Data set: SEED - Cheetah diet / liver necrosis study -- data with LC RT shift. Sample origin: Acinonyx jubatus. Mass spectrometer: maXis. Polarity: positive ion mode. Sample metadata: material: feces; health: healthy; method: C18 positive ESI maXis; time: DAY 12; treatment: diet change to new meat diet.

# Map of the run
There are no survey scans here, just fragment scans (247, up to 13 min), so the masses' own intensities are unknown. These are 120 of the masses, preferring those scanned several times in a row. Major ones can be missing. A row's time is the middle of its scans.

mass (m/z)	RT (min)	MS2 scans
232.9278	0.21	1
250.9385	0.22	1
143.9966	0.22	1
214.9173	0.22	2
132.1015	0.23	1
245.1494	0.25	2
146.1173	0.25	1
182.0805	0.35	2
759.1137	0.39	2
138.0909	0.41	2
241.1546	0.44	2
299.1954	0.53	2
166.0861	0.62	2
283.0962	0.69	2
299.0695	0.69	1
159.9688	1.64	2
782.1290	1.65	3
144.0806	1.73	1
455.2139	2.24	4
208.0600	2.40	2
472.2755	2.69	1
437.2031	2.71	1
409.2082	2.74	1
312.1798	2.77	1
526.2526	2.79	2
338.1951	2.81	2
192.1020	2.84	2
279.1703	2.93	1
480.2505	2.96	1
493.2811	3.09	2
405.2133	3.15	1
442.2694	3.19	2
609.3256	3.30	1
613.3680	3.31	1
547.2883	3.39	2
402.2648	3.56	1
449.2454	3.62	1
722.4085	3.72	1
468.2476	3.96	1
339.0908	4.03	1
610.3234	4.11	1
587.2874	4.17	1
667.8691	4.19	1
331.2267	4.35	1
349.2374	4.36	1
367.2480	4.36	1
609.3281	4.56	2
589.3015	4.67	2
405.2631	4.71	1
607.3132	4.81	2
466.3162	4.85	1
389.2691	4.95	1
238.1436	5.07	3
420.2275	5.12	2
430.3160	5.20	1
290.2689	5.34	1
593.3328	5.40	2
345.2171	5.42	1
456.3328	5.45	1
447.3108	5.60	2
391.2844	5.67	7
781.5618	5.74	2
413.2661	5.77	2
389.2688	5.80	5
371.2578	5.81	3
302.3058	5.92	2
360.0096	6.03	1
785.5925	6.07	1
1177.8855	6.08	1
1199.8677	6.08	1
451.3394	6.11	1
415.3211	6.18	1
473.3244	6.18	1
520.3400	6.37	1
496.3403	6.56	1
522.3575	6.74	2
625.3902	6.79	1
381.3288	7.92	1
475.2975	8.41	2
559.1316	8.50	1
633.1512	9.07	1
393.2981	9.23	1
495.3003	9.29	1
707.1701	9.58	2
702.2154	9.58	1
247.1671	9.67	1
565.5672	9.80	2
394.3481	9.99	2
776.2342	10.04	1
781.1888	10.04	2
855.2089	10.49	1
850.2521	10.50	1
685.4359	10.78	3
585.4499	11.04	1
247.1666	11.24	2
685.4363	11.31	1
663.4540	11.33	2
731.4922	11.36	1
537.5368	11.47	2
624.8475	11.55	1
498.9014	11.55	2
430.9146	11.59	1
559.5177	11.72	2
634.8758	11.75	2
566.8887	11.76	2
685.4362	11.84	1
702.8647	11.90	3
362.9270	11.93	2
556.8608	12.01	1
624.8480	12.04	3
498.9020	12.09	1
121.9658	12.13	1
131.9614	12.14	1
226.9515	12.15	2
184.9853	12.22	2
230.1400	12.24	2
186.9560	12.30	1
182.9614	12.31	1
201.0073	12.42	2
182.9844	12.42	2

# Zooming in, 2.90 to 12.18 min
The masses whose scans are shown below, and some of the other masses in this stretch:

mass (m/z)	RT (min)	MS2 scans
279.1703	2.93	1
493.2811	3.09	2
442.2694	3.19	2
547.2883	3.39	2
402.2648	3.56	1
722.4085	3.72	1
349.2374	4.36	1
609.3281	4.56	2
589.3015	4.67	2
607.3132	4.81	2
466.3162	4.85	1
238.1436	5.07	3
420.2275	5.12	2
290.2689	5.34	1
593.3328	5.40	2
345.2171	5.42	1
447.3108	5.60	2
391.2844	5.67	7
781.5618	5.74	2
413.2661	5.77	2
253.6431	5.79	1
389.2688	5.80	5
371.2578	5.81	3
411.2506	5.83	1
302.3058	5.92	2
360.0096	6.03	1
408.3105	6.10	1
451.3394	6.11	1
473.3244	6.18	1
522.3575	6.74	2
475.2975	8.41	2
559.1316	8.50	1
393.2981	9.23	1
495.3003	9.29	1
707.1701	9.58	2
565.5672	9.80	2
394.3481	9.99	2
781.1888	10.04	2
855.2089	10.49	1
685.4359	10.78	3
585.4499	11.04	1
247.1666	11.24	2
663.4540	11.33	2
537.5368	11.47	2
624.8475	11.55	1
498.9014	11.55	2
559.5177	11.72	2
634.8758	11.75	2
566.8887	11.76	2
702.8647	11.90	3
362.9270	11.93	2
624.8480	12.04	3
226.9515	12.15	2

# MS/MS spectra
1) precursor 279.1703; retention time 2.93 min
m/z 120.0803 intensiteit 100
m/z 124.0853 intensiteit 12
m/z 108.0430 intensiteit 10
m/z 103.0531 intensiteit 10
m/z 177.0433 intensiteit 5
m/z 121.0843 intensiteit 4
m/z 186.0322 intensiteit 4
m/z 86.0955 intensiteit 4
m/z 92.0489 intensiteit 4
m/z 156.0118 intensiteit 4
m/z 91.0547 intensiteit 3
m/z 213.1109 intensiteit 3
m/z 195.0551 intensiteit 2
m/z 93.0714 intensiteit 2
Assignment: Likely formula C15H22N2O3 ([M+H]+, ion C15H23N2O3+). Confidence 0.98. Likely class: Carboxylic acids and derivatives.
Chance of each structure for C15H22N2O3 [M+H]+:
0.06 H-Phe-Leu-OH, CC(C)CC(NC(=O)C(N)Cc1ccccc1)C(=O)O
0.04 Phenylalanylisoleucine, CCC(C)C(NC(=O)C(N)Cc1ccccc1)C(=O)O
0.90 not listed
Peaks:
120.0803 = C8H10N+
103.0531 = C8H7+

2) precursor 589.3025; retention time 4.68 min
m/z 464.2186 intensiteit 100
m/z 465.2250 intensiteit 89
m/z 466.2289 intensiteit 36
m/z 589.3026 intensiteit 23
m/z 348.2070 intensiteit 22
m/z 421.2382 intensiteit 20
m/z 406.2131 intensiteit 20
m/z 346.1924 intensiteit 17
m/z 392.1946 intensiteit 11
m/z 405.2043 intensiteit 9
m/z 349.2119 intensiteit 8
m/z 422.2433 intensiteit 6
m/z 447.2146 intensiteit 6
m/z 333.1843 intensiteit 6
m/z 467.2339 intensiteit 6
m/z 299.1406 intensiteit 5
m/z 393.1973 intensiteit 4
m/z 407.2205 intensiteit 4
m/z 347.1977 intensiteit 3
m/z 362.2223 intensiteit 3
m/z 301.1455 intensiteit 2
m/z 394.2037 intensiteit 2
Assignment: Likely formula C33H40N4O6 ([M+H]+, ion C33H41N4O6+). Confidence 0.87.
Chance of each structure for C33H40N4O6 [M+H]+:
0.13 CC=C1C(=CC2=NC(=Cc3[nH]c(CC4NC(=O)C(CC)=C4C)c(C)c3CCC(=O)O)C(CCC(=O)O)=C2C)NC(=O)C1C (in silico)
0.87 not listed
Peaks:
589.3026 = C33H41N4O6+ (precursor)
464.2186 = C26H30N3O5+
406.2131 = C24H28N3O3+
348.2070 = C22H26N3O+
333.1843 = C23H25O2+

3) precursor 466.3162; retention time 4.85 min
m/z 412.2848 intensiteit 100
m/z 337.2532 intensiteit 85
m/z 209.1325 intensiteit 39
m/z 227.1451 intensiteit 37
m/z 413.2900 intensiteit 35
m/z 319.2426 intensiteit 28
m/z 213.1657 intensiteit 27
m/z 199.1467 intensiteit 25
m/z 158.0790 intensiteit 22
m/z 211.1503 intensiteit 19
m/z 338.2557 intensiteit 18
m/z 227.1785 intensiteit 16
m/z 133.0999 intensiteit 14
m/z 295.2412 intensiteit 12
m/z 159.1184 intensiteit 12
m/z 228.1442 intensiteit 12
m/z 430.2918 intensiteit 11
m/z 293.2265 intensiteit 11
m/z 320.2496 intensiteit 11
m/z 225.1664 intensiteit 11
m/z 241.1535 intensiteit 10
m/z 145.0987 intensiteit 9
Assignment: Ion formula probably C26H44NO6+. Another ion of the same compound would help confirm this. Confidence 0.86.
Peaks:
412.2848 = C26H38NO3+ (3 H2O lost)
337.2532 = C24H33O+
320.2496 = C24H32+•
319.2426 = C24H31+
227.1785 = C17H23+
209.1325 = C16H17+

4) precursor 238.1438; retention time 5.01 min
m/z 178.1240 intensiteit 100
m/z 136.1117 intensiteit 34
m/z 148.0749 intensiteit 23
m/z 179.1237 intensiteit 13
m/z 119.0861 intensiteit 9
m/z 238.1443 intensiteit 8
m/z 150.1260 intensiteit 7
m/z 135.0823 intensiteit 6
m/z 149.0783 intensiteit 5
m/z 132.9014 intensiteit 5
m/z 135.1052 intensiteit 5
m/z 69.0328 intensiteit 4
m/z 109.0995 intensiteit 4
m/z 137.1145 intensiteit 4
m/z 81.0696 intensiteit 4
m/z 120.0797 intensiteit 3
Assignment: The ion is C13H20NO3+. A better scan would help confirm this.

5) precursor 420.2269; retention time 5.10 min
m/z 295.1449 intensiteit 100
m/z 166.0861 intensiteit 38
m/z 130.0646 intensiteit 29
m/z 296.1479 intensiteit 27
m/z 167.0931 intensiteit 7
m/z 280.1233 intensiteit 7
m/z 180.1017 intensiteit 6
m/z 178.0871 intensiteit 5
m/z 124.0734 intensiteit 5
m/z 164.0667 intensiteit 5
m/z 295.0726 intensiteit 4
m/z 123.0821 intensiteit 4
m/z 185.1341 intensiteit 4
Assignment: Ion formula probably C25H30N3O3+. Confidence 0.61.
Peaks:
295.1449 = C18H19N2O2+
180.1017 = C10H14NO2+
166.0861 = C9H12NO2+
130.0646 = C9H8N+

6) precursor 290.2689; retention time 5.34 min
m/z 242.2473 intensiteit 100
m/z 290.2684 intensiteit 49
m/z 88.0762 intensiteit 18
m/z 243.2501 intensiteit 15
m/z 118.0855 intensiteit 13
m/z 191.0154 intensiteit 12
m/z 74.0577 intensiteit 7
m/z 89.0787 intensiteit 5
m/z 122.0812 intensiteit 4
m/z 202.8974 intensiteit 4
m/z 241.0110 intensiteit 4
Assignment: Ion formula probably C16H36NO3+. Confidence 0.50.
Chance of each structure for C16H36NO3 [M]+:
0.43 dodecyl-hydroxy-bis(2-hydroxyethyl)azanium, CCCCCCCCCCCC[N+](O)(CCO)CCO
0.57 not listed
Peaks:
290.2684 = C16H36NO3+ (precursor)
242.2473 = C15H32NO+ (CH4O2 lost)
122.0812 = C4H12NO3+
118.0855 = C5H12NO2+
88.0762 = C4H10NO+

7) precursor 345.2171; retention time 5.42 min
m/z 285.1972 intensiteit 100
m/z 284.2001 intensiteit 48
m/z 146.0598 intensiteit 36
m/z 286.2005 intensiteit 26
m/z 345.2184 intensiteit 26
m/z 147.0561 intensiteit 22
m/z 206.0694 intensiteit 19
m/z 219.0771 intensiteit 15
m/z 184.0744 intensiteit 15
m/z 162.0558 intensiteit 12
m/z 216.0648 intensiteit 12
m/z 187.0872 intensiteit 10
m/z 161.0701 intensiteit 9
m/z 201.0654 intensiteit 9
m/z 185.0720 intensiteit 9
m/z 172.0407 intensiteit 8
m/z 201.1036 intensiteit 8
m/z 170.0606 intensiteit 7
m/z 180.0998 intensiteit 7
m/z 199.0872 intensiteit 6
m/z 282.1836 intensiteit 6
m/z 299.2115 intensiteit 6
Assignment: Likely formula C20H28N2O3 ([M+H]+, ion C20H29N2O3+). Confidence 0.85.
Peaks:
345.2184 = C20H29N2O3+ (precursor)
299.2115 = C19H27N2O+ (CH2O2 lost)
285.1972 = C18H25N2O+ (C2H4O2 lost)
284.2001 = C19H26NO+ (CH3NO2 lost)
282.1836 = C19H24NO+ (CH5NO2 lost)
219.0771 = C11H11N2O3+
216.0648 = C12H10NO3+
201.0654 = C11H9N2O2+
199.0872 = C12H11N2O+
187.0872 = C11H11N2O+
170.0606 = C11H8NO+
161.0701 = C9H9N2O+
146.0598 = C9H8NO+

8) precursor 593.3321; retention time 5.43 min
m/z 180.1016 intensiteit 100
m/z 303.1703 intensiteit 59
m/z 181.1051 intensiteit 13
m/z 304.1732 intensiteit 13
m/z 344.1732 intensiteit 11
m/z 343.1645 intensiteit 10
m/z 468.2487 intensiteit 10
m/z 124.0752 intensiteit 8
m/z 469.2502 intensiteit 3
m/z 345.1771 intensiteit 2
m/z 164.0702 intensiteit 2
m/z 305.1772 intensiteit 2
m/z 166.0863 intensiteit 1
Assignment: [M+H]+ of C33H44N4O6; best candidate, uncertain: Urobilinogen, CCC1=C(C)C(Cc2[nH]c(Cc3[nH]c(CC4NC(=O)C(C)=C4CC)c(C)c3CCC(=O)O)c(CCC(=O)O)c2C)NC1=O. Confidence 0.65. Likely class: Tetrapyrroles and derivatives.
Chance of each structure for C33H44N4O6 [M+H]+:
0.65 Urobilinogen, CCC1=C(C)C(Cc2[nH]c(Cc3[nH]c(CC4NC(=O)C(C)=C4CC)c(C)c3CCC(=O)O)c(CCC(=O)O)c2C)NC1=O
0.06 CCC1=C(C)C(Cc2[nH]c(Cc3[nH]c(CC4NC(=O)C(CC)=C4C)c(C)c3CCC(=O)O)c(CCC(=O)O)c2C)NC1=O
0.29 not listed
Peaks:
468.2487 = C26H34N3O5+
344.1732 = C19H24N2O4+•
343.1645 = C19H23N2O4+
303.1703 = C17H23N2O3+
180.1016 = C10H14NO2+
124.0752 = C7H10NO+

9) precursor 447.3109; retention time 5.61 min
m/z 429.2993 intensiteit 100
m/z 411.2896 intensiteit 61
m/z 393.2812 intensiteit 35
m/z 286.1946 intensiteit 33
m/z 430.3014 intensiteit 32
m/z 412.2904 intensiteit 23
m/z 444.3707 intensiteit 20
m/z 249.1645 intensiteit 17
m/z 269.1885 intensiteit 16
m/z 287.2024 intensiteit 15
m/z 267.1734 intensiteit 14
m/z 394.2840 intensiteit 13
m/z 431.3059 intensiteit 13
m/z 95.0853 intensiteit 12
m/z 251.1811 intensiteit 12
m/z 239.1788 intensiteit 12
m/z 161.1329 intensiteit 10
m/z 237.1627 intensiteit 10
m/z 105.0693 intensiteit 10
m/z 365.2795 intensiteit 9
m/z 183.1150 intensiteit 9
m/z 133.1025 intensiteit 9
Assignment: The ion is C27H43O5+.

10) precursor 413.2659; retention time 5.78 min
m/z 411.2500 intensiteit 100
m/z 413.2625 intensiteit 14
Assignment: The ion is C24H38NaO4+. A better scan would help confirm this.

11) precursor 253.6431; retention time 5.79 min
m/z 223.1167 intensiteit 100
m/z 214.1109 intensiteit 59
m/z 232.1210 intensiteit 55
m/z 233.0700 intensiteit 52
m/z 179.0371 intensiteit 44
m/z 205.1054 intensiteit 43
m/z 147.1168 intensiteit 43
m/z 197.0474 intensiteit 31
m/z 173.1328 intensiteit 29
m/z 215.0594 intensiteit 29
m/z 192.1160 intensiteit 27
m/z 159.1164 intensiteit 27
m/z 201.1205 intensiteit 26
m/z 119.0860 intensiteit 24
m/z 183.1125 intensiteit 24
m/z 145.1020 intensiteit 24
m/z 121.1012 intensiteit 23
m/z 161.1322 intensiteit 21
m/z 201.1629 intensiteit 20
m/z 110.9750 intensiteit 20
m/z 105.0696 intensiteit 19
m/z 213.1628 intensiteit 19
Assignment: No confident formula. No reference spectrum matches.

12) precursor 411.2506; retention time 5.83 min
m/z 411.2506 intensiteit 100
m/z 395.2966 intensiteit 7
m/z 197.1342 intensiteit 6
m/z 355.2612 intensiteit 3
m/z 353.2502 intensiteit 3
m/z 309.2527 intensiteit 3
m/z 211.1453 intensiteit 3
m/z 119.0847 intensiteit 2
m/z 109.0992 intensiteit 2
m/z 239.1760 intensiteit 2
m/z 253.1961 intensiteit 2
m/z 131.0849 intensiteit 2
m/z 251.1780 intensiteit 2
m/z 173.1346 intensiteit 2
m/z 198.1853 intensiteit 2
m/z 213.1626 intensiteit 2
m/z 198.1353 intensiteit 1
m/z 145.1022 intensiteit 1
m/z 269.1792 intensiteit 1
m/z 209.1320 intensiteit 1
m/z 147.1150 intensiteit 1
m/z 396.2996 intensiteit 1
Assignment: Ion formula probably C24H36NaO4+.

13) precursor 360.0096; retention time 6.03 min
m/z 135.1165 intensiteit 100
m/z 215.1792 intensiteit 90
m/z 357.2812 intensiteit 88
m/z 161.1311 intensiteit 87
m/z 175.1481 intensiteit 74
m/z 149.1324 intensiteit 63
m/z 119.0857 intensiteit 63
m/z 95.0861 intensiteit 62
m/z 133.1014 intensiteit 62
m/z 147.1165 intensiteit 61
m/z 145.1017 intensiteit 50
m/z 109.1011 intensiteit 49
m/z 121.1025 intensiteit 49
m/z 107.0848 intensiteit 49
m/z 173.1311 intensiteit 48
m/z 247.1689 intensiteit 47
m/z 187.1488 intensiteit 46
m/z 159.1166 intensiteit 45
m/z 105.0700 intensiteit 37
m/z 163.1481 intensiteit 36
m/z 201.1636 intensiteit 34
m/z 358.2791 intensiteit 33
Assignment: Low-mass fragments fit 159.1166 C12H15+, 149.1324 C11H17+, 147.1165 C11H15+, 145.1017 C11H13+, 135.1165 C10H15+, 133.1014 C10H13+, 119.0857 C9H11+, 109.1011 C8H13+, 107.0848 C8H11+, 105.0700 C8H9+, 95.0861 C7H11+. No confident formula. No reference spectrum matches.

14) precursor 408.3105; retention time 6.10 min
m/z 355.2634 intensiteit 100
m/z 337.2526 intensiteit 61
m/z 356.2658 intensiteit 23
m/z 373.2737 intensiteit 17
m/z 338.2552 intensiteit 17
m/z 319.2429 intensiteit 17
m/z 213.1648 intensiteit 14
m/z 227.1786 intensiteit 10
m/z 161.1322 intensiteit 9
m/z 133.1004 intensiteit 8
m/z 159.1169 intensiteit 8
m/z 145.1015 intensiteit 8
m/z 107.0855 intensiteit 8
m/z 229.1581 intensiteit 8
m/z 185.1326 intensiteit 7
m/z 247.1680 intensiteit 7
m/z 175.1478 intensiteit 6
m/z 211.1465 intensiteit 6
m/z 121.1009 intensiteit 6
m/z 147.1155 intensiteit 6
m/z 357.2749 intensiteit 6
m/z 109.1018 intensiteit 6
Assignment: [M+NH4]+ of C24H38O4; a weak lead is 7alpha-hydroxy-3-oxo-5beta-cholan-24-oate, CC(CCC(=O)O)C1CCC2C3C(O)CC4CC(=O)CCC4(C)C3CCC12C or something close to it. Confidence 0.67. Likely class: Steroids and steroid derivatives.
Chance of each structure for C24H38O4 [M+NH4]+:
0.41 7alpha-hydroxy-3-oxo-5beta-cholan-24-oate, CC(CCC(=O)O)C1CCC2C3C(O)CC4CC(=O)CCC4(C)C3CCC12C
0.24 12alpha-hydroxy-3-oxo-5beta-cholan-24-oate, CC(CCC(=O)O)C1CCC2C3CCC4CC(=O)CCC4(C)C3CC(O)C12C
0.06 3beta-Hydroxy-11-oxo-5beta-cholan-24-oic Acid, CC(CCC(=O)O)C1CCC2C3CCC4CC(O)CCC4(C)C3C(=O)CC12C
0.05 CC(CCC(=O)O)C1CCC2C3CC(=O)C4CC(O)CCC4(C)C3CCC12C
0.24 not listed
Peaks:
373.2737 = C24H37O3+ (H2O + NH3 lost)
355.2634 = C24H35O2+ (2 H2O + NH3 lost)
337.2526 = C24H33O+
319.2429 = C24H31+
247.1680 = C16H23O2+
185.1326 = C14H17+
175.1478 = C13H19+
161.1322 = C12H17+
159.1169 = C12H15+
145.1015 = C11H13+
133.1004 = C10H13+
121.1009 = C9H13+
109.1018 = C8H13+
107.0855 = C8H11+

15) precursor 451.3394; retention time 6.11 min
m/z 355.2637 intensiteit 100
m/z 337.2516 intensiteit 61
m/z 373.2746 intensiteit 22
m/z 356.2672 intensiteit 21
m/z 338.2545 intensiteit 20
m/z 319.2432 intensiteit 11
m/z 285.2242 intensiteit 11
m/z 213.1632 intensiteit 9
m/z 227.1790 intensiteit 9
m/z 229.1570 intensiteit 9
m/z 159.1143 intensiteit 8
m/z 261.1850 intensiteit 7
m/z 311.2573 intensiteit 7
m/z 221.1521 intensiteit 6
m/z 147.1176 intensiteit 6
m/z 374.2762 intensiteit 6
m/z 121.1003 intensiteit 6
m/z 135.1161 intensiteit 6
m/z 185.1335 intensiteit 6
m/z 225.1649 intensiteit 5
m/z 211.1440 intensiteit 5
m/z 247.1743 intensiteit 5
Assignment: Low-mass fragments fit 135.1161 C10H15+, 121.1003 C9H13+. No confident formula. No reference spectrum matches.

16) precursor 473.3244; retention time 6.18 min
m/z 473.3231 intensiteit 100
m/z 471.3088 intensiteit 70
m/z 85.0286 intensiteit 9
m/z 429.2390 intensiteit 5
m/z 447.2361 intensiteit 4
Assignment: The ion is C27H46NaO5+. A better scan would help confirm this.

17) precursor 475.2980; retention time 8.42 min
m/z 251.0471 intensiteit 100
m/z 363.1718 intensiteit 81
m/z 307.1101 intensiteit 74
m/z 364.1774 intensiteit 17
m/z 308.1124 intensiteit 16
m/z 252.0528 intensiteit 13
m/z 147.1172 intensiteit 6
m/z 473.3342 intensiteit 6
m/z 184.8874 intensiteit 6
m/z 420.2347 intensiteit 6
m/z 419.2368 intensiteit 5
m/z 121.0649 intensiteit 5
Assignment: Likely formula C28H43O4P ([M+H]+, ion C28H44O4P+). Confidence 0.90. Likely class: Organic phosphoric acids and derivatives.
Peaks:
363.1718 = C20H28O4P+
307.1101 = C16H20O4P+
251.0471 = C12H12O4P+
147.1172 = C11H15+
121.0649 = C8H9O+

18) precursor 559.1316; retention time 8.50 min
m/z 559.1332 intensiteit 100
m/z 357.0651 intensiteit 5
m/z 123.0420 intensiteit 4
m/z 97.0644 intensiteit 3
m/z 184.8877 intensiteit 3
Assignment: Likely formula C25H26N4O7S2 ([M+H]+, ion C25H27N4O7S2+). A better scan would help confirm this. Confidence 0.75.
Chance of each structure for C25H26N4O7S2 [M+H]+:
0.26 COc1cccc(C=NNC(=O)C2CN(S(=O)(=O)c3ccccc3)CCN2S(=O)(=O)c2ccccc2)c1O
0.07 COc1cc(C=NNC(=O)C2CN(S(=O)(=O)c3ccccc3)CCN2S(=O)(=O)c2ccccc2)ccc1O
0.67 not listed
Peaks:
559.1332 = C25H27N4O7S2+ (precursor)
357.0651 = C16H13N4O4S+
123.0420 = C5H5N3O+•
97.0644 = C6H9O+

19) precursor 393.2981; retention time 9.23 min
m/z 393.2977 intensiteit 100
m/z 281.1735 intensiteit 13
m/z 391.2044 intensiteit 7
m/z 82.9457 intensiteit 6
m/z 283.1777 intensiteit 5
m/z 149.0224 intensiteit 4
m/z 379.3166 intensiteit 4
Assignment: Ion formula probably C22H42NaO4+. A better scan would help confirm this.

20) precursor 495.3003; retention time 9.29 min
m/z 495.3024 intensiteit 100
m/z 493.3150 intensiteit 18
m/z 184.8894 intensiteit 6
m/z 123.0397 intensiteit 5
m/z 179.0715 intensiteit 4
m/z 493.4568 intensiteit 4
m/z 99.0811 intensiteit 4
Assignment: Ion formula probably C33H39N2O2+. A better scan would help confirm this.

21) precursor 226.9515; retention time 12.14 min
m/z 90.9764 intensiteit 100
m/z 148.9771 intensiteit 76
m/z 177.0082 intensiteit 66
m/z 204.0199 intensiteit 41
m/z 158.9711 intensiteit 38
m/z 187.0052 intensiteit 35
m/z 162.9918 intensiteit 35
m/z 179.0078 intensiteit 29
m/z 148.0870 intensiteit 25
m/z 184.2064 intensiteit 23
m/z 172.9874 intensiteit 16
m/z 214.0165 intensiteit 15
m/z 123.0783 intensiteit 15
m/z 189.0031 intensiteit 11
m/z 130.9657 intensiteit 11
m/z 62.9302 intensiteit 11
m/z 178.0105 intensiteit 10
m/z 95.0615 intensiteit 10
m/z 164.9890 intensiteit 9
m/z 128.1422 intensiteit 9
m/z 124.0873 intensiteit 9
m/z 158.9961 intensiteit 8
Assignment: Reads as salt cluster ion. A better scan would help confirm this. Confidence 0.78.

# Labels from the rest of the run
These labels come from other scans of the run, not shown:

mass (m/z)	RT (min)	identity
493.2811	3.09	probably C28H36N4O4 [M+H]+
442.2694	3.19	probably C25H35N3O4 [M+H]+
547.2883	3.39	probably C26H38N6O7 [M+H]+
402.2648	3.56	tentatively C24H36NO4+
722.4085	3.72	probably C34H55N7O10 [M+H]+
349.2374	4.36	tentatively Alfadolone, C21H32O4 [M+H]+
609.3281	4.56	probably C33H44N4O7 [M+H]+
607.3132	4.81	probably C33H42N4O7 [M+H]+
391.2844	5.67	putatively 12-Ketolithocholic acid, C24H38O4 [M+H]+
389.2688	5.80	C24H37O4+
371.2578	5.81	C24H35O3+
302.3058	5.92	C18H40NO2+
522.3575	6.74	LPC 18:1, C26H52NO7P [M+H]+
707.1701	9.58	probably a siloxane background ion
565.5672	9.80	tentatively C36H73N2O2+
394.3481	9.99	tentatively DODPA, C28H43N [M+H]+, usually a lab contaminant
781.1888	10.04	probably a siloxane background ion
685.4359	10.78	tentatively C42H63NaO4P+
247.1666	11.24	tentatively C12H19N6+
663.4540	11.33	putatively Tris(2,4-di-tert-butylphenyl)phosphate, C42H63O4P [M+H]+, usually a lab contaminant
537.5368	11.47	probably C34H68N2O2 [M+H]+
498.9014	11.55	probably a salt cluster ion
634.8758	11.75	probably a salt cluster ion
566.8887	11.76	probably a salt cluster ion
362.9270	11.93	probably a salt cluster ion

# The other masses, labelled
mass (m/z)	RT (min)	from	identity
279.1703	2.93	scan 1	probably C15H22N2O3 [M+H]+
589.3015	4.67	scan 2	probably C33H40N4O6 [M+H]+
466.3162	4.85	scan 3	tentatively C26H44NO6+
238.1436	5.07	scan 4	probably C13H20NO3+
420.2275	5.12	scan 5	tentatively C25H30N3O3+
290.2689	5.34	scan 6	tentatively C16H36NO3+
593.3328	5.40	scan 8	tentatively Urobilinogen, C33H44N4O6 [M+H]+
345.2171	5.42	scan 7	probably C20H28N2O3 [M+H]+
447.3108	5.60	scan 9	probably C27H43O5+
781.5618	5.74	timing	probably [2M+H]+ of the molecule that gives 391.2844 (putatively 12-Ketolithocholic acid)
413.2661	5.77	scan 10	probably C24H38NaO4+
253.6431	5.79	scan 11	unknown
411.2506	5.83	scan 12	tentatively C24H36NaO4+
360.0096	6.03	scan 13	unknown
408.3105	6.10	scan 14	tentatively 7alpha-hydroxy-3-oxo-5beta-cholan-24-oate or an isomer, C24H38O4 [M+NH4]+
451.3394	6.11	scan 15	unknown
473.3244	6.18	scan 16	probably C27H46NaO5+
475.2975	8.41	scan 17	probably C28H43O4P [M+H]+
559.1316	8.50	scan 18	probably C25H26N4O7S2 [M+H]+
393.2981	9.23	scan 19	tentatively C22H42NaO4+
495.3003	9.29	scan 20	tentatively C33H39N2O2+
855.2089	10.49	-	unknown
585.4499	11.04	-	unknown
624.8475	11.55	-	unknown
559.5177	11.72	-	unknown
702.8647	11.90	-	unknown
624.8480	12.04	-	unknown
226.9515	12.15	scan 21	probably a salt cluster ion

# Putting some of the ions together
- At 5.67 min, 2 masses probably come from one molecule, putatively 12-Ketolithocholic acid (C24H38O4): 391.2844 [M+H]+ and 781.5618 [2M+H]+.